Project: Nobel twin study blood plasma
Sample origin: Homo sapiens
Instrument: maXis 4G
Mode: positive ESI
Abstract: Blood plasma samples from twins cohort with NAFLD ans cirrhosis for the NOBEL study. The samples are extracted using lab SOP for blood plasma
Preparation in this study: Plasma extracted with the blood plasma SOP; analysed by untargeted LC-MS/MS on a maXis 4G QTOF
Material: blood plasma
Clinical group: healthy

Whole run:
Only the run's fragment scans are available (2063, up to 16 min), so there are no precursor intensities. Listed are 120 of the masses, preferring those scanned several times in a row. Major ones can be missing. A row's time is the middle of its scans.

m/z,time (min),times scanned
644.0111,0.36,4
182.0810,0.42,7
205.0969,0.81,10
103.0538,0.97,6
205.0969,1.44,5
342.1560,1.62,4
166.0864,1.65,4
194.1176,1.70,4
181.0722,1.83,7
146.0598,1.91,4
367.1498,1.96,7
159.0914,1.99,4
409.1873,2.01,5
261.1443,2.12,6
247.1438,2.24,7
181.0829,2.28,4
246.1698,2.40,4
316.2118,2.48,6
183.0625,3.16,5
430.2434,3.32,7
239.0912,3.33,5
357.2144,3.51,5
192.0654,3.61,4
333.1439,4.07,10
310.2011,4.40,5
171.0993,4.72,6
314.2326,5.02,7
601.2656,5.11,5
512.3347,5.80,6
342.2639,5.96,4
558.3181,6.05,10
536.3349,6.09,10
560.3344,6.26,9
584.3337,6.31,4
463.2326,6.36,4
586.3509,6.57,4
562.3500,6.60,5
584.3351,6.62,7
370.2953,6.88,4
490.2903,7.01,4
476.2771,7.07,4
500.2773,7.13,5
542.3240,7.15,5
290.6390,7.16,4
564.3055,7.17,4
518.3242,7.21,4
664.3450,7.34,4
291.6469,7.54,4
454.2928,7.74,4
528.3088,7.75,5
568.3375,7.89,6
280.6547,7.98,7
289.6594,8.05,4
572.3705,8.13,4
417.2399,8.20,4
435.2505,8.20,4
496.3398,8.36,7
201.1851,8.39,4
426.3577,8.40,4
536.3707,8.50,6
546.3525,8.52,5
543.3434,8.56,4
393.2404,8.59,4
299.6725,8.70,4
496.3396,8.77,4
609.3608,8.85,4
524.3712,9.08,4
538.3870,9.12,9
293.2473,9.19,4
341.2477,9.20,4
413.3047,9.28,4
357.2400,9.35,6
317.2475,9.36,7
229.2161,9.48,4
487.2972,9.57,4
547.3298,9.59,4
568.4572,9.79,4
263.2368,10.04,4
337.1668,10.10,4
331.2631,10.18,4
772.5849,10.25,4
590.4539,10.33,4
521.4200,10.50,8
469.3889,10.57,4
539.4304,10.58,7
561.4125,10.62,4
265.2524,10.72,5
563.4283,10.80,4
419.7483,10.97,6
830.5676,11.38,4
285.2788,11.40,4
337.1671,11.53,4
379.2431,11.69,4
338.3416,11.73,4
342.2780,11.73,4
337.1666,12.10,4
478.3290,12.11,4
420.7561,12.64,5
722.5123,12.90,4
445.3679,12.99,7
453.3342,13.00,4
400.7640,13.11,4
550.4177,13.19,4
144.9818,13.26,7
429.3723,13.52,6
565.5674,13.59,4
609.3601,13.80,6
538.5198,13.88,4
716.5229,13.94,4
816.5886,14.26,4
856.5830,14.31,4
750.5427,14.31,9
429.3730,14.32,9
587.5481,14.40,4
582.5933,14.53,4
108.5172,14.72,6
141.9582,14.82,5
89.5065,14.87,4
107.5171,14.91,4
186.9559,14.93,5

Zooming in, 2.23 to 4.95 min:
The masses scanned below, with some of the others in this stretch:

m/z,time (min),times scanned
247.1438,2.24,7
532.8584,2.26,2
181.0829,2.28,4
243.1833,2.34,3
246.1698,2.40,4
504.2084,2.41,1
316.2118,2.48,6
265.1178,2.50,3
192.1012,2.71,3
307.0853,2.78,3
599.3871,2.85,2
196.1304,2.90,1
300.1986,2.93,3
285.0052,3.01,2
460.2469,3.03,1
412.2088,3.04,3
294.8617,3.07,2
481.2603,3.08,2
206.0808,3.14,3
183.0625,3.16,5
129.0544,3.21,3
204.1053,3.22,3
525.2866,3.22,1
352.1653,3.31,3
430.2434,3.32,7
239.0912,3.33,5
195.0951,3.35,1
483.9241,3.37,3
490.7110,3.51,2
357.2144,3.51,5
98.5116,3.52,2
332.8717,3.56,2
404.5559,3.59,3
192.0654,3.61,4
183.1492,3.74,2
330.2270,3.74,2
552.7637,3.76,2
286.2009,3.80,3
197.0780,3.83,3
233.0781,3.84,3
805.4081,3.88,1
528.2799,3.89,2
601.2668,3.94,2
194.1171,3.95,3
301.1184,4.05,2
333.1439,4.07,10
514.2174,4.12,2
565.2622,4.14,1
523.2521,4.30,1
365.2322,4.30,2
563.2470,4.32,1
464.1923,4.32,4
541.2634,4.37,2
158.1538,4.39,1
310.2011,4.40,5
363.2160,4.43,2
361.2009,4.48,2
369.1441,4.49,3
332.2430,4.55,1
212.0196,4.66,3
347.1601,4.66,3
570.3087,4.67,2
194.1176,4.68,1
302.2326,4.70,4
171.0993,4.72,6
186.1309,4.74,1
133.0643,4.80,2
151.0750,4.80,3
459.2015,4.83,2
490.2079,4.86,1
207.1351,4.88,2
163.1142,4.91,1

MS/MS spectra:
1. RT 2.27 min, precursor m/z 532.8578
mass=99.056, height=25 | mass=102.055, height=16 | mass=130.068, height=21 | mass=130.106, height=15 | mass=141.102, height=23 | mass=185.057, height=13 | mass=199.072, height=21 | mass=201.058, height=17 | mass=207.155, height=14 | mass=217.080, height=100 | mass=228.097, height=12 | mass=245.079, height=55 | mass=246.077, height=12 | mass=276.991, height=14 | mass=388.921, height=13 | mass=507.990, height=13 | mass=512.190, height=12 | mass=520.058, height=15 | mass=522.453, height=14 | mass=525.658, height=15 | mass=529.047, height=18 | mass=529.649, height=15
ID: Low-mass fragments fit 141.102 C7H13N2O+, 102.055 C4H8NO2+. No formula scored well. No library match.

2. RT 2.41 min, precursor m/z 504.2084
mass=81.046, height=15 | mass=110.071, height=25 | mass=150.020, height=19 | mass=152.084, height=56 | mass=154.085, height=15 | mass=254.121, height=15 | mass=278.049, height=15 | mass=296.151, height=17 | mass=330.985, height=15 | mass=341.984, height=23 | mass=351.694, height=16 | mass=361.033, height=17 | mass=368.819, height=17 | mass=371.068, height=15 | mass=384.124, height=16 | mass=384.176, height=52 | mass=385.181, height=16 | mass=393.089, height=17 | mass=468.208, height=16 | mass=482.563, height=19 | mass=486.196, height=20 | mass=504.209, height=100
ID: Neutral losses: H2O to 486.196. Low-mass fragments fit 110.071 C5H8N3+. Commonly read as 110.071 (histidine immonium), though other structures fit. No formula scored well. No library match.

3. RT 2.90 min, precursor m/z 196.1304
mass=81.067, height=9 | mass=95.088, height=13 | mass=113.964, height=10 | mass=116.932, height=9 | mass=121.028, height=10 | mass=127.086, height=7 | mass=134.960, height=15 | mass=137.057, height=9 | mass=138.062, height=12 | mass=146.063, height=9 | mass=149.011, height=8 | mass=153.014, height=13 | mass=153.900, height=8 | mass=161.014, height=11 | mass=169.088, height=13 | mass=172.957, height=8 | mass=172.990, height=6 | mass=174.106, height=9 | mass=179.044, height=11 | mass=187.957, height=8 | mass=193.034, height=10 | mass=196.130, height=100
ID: Composition C9H19NNaO2+; not identified further. This ion alone may not settle the call.

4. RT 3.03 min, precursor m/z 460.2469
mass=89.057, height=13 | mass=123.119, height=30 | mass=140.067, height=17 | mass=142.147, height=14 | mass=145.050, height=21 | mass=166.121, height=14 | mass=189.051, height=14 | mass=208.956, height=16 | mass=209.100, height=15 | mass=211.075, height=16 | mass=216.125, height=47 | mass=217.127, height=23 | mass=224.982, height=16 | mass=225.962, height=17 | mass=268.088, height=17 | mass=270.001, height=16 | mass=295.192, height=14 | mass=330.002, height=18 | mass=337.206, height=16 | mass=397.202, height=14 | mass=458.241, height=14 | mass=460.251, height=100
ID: Low-mass fragments fit 145.050 C7H5N4+. No formula scored well. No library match.

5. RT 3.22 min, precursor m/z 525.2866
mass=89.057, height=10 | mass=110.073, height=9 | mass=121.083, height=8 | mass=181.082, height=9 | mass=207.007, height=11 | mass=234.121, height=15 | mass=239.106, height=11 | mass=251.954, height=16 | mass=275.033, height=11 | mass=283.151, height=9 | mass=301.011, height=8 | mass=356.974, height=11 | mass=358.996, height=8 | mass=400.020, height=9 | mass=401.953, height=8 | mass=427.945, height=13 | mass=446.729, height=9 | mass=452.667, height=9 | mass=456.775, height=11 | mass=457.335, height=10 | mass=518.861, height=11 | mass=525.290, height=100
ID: Ion formula probably C22H46NaO12+. This ion alone may not settle the call.

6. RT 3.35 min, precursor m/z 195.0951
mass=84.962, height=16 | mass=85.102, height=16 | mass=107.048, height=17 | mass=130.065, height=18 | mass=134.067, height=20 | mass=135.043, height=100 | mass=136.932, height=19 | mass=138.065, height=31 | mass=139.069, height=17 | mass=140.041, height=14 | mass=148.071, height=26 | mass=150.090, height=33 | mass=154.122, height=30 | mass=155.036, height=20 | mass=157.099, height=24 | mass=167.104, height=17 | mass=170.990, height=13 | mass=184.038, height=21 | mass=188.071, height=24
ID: No formula scored well. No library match.

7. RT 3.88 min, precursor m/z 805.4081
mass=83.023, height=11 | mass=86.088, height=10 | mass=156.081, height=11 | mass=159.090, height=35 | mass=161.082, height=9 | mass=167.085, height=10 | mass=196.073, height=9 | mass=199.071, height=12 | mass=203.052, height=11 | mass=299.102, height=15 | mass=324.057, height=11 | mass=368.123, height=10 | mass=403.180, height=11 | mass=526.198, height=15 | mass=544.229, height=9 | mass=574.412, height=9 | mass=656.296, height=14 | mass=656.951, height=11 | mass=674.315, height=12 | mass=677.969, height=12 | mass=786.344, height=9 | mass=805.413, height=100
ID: Low-mass fragments fit 161.082 C8H9N4+, 156.081 C11H10N+. No formula scored well. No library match.

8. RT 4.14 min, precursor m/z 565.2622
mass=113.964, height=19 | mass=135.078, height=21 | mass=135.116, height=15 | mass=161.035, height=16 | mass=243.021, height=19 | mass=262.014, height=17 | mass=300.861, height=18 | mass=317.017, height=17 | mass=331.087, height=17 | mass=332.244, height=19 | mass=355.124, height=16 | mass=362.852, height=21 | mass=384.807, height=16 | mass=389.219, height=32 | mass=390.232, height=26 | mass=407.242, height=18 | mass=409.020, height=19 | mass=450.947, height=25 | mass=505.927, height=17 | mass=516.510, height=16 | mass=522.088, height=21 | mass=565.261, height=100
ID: Ion formula probably C27H42NaO11+. This ion alone may not settle the call. Much of the strong signal is not assigned to this ion.

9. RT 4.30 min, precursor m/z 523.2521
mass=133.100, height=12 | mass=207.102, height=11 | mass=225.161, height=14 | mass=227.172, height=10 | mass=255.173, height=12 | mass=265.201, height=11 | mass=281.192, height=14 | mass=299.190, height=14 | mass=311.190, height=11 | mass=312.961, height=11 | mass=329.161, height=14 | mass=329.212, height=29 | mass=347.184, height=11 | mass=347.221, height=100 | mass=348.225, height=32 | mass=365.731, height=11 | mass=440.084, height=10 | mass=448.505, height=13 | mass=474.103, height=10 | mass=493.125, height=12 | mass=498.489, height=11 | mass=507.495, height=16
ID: Ion formula probably C27H39O10+. This scan alone may not settle the call.

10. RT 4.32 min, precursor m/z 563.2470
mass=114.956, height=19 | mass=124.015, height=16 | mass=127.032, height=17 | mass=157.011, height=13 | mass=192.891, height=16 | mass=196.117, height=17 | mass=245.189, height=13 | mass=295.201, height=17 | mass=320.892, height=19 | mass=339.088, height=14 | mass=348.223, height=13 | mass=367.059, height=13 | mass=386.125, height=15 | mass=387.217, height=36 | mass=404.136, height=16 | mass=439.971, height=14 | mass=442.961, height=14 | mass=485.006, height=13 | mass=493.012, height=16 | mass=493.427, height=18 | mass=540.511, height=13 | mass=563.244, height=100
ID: Ion formula probably C27H40NaO11+. This scan alone may not settle the call. Much of the strong signal is not assigned to this ion.

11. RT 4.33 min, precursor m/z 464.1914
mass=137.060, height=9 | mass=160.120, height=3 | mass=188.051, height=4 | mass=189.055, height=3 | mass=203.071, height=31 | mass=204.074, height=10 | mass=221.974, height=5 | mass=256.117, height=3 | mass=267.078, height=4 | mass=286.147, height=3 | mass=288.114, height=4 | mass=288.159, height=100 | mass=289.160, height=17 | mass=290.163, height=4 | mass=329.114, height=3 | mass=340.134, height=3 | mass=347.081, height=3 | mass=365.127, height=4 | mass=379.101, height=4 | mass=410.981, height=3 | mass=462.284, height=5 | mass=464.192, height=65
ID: Ion formula probably C23H30NO9+. This scan alone may not settle the call. Confidence 0.79.
Peaks: m/z 137.060 C8H9O2+; m/z 203.071 C12H11O3+; m/z 288.159 C17H22NO3+; m/z 379.101 C18H19O9+ (loss of C5H11N); m/z 464.192 C23H30NO9+ (precursor)

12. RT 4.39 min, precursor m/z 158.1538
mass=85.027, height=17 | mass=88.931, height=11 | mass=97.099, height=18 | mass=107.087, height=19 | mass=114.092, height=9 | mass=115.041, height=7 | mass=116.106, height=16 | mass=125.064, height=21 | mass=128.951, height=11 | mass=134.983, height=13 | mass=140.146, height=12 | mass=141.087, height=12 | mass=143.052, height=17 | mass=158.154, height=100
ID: Ion C9H20NO+, likely [M+H]+ of C9H19NO; structure open.

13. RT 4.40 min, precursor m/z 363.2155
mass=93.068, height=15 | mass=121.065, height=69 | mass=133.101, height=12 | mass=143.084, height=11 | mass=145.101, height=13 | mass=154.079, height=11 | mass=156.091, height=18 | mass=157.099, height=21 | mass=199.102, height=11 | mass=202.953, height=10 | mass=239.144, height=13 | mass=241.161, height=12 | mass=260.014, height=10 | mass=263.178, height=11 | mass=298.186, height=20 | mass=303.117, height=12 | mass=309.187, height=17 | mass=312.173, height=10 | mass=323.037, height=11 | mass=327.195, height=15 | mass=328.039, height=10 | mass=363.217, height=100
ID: Composition C21H31O5+; not identified further. This scan alone may not settle the call.

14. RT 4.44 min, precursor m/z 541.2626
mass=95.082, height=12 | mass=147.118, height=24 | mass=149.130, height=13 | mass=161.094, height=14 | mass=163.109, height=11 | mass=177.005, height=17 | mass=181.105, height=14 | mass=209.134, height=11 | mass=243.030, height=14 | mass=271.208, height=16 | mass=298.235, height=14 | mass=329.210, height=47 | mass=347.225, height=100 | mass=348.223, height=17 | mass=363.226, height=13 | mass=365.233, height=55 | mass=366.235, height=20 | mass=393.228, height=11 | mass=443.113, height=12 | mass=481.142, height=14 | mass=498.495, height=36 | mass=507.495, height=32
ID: Ion formula probably C27H41O11+. This scan alone may not settle the call.

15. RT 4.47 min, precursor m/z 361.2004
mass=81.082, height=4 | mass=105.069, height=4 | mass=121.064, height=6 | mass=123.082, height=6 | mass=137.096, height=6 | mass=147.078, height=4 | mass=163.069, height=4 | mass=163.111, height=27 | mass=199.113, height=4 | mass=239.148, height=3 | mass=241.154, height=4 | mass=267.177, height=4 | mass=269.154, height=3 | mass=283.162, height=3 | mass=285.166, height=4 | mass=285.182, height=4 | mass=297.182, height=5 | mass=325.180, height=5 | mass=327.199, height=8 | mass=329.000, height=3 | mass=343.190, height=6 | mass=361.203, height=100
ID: Neutral losses: H2O to 343.190. Low-mass fragments fit 137.096 C9H13O+, 121.064 C8H9O+. No formula scored well. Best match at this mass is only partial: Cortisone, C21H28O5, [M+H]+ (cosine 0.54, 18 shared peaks).

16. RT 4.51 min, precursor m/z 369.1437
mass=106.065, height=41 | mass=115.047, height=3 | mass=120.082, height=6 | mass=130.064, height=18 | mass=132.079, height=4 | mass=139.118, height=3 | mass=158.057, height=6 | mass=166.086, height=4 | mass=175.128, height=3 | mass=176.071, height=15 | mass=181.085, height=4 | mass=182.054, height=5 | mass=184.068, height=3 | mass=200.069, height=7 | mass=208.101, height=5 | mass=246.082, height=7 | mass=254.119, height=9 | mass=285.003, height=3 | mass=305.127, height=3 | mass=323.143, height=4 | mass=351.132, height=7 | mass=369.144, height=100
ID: Ion C20H21N2O5+, likely [M+H]+ of C20H20N2O5; structure open. This scan alone may not settle the call. Confidence 0.75.
Peaks: m/z 106.065 C7H8N+; m/z 130.064 C9H8N+; m/z 166.086 C9H12NO2+; m/z 176.071 C10H10NO2+; m/z 181.085 C10H13O3+; m/z 305.127 C19H17N2O2+ (loss of CH2O2 + H2O); m/z 369.144 C20H21N2O5+ (precursor)
Candidates for C20H20N2O5 [M+H]+, with the chance of each: COC(=O)CCc1ccc(NC2CC(=O)N(c3ccc(O)cc3)C2=O)cc1 (16%); CC1(C)CC(=O)c2cc(C(=O)Nc3ccc(CC(=O)O)cc3)c(=O)[nH]c2C1 (10%); CCOC(=O)C1(C)NC(c2ccco2)C2C(=O)N(c3ccccc3)C(=O)C21 (3%); not listed (71%)

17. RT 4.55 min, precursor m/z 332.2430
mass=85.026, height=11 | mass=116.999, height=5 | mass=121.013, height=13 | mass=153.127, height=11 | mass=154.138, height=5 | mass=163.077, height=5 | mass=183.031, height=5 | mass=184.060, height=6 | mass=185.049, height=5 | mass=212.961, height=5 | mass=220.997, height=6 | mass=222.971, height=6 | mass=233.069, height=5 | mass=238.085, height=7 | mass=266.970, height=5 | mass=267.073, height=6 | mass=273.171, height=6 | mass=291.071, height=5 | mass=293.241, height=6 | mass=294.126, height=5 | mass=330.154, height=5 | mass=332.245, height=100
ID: Low-mass fragments fit 153.127 C10H17O+. No formula scored well. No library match.

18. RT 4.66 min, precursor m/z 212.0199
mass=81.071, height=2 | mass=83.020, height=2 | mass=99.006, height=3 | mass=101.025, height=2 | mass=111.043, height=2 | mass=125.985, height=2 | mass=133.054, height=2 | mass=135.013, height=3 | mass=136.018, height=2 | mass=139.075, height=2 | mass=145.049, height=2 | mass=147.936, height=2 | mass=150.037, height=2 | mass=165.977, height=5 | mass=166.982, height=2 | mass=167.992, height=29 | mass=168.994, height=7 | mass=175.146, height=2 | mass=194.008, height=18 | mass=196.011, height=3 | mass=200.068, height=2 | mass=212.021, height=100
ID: Ion formula probably C9H10NOS2+.

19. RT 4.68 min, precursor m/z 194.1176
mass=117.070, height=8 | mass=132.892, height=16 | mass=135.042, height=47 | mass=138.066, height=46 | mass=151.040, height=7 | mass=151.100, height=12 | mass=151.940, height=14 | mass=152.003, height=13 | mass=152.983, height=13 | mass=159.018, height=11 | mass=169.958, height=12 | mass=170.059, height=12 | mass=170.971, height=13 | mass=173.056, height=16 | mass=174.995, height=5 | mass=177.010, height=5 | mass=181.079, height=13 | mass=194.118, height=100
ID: Ion formula probably C11H16NO2+. This scan alone may not settle the call. Much of the strong signal is not assigned to this ion.

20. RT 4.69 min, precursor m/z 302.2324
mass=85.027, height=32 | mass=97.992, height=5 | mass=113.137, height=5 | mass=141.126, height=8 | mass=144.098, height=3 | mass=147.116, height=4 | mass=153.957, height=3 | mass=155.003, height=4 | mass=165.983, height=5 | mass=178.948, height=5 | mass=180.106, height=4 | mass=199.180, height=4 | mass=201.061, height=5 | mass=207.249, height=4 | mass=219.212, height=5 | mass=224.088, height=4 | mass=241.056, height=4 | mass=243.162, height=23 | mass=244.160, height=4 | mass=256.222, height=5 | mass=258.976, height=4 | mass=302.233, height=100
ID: Composition C16H32NO4+; not identified further.

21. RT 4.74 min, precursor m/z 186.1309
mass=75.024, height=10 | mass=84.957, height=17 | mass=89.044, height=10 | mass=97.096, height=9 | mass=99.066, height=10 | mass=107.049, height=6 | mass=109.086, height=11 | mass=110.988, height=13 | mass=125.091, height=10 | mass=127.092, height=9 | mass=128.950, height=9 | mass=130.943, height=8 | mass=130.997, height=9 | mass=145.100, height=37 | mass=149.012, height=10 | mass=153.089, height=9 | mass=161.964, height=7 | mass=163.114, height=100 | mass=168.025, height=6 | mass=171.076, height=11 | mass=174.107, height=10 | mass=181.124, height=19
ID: No formula scored well. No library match.

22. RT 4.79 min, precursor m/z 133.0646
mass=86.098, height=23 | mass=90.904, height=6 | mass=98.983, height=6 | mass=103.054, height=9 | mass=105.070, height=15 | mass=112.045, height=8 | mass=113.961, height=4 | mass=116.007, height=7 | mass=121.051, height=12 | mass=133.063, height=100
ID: Neutral losses: CO to 105.070, CH2O to 103.054. Low-mass fragments fit 103.054 C8H7+. No formula scored well. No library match.

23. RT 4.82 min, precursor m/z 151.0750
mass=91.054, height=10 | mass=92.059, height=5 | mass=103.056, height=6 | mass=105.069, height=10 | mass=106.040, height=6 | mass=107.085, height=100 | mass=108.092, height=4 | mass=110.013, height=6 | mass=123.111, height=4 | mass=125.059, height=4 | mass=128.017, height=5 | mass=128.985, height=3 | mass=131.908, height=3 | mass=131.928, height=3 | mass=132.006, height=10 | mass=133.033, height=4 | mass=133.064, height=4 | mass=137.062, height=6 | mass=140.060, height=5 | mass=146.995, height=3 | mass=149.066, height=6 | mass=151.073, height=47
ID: Ion C9H11O2+, likely [M+H]+ of C9H10O2; structure open. This scan alone may not settle the call. Confidence 0.92.
Peaks: m/z 91.054 C7H7+ (loss of C2H4O2); m/z 105.069 C8H9+ (loss of CH2O2); m/z 107.085 C8H11+ (loss of CO2); m/z 125.059 C7H9O2+ (loss of C2H2)
Candidates for C9H10O2 [M+H]+, with the chance of each: 3,4-Dimethylbenzoic acid, Cc1ccc(C(=O)O)cc1C (9%); 3,5-dimethylbenzoic acid, Cc1cc(C)cc(C(=O)O)c1 (5%); not listed (86%)

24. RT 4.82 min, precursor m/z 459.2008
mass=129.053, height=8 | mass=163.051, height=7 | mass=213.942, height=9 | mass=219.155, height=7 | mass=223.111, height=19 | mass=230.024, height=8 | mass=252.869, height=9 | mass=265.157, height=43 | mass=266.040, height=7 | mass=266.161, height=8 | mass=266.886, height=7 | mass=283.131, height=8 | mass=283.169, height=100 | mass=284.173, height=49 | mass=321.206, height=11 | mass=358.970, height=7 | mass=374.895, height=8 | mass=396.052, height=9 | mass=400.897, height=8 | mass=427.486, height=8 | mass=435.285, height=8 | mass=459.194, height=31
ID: Ion formula probably C25H31O8+. Confidence 0.76.
Peaks: m/z 223.111 C16H15O+; m/z 265.157 C19H21O+; m/z 283.131 C18H19O3+; m/z 283.169 C19H23O2+

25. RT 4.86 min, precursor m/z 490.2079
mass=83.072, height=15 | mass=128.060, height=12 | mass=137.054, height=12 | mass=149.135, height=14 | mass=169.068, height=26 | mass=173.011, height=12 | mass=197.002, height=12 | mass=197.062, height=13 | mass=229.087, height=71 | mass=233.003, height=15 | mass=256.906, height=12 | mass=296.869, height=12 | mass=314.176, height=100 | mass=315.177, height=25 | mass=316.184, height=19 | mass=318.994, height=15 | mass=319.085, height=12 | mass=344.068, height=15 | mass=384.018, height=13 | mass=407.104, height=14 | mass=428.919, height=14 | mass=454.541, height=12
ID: Ion formula probably C25H32NO9+. This scan alone may not settle the call.

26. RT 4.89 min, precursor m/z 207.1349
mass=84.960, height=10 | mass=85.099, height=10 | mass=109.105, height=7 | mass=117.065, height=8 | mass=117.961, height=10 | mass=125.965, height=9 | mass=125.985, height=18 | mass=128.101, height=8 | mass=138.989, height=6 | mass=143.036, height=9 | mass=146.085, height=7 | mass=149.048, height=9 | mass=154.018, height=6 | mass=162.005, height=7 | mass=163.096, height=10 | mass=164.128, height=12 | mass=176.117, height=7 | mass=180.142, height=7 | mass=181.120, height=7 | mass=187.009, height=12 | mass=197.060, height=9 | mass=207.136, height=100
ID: Neutral losses: HNCO to 164.128. Low-mass fragments fit 164.128 C7H18NO3+, 163.096 C7H15O4+, 117.065 C4H9N2O2+. No formula scored well. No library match.

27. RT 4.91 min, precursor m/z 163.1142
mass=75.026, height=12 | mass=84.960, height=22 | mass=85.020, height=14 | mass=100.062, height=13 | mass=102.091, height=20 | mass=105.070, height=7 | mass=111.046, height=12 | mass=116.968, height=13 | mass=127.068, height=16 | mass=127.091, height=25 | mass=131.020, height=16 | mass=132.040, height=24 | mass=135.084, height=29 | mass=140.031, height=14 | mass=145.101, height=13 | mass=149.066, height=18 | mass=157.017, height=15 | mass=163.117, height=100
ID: Neutral losses: C2H4 to 135.084. No formula scored well. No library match.

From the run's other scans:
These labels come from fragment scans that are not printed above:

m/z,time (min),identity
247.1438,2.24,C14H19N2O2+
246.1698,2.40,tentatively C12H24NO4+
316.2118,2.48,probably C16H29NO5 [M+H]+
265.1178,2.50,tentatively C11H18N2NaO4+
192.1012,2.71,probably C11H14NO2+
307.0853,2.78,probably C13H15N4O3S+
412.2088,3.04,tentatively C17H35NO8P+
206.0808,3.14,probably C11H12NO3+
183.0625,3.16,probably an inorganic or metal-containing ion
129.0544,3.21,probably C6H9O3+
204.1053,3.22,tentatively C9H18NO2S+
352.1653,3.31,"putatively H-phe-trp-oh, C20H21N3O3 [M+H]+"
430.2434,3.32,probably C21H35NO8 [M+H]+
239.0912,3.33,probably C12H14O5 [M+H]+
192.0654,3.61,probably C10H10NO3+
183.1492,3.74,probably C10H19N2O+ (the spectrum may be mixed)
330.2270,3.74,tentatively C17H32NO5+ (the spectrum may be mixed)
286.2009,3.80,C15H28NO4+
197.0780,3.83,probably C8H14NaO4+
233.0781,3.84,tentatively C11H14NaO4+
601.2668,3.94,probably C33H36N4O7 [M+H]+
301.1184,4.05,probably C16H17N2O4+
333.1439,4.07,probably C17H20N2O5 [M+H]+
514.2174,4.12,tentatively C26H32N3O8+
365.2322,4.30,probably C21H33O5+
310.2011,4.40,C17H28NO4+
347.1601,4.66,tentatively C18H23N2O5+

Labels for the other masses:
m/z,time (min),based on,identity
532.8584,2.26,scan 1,unassigned
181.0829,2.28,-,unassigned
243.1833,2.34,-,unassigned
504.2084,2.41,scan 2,unassigned
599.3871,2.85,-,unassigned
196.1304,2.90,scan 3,probably C9H19NNaO2+
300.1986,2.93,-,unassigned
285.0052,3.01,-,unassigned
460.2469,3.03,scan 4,unassigned
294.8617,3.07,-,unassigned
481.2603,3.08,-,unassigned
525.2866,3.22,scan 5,tentatively C22H46NaO12+
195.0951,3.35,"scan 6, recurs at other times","unassigned (perhaps background, or a peak's tail)"
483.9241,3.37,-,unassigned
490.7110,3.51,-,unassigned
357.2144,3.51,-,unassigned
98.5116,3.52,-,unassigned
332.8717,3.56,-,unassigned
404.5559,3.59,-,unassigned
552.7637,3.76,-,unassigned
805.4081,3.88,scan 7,unassigned
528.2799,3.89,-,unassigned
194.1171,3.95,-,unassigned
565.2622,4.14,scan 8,tentatively C27H42NaO11+ (the spectrum may be mixed)
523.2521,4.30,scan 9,tentatively C27H39O10+
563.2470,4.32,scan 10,tentatively C27H40NaO11+ (the spectrum may be mixed)
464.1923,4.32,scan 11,tentatively C23H30NO9+
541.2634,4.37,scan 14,tentatively C27H41O11+
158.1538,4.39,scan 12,probably C9H19NO [M+H]+
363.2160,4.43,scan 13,probably C21H31O5+
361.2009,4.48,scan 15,unassigned
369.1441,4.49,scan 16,probably C20H20N2O5 [M+H]+
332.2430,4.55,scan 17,unassigned
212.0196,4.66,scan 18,tentatively C9H10NOS2+
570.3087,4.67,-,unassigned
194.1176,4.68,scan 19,tentatively C11H16NO2+ (the spectrum may be mixed)
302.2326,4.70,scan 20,probably C16H32NO4+
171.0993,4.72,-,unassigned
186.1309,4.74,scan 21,unassigned
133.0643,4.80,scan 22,unassigned
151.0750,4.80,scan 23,probably C9H10O2 [M+H]+
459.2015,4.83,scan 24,tentatively C25H31O8+
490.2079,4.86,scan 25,tentatively C25H32NO9+
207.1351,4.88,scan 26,unassigned
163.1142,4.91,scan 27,unassigned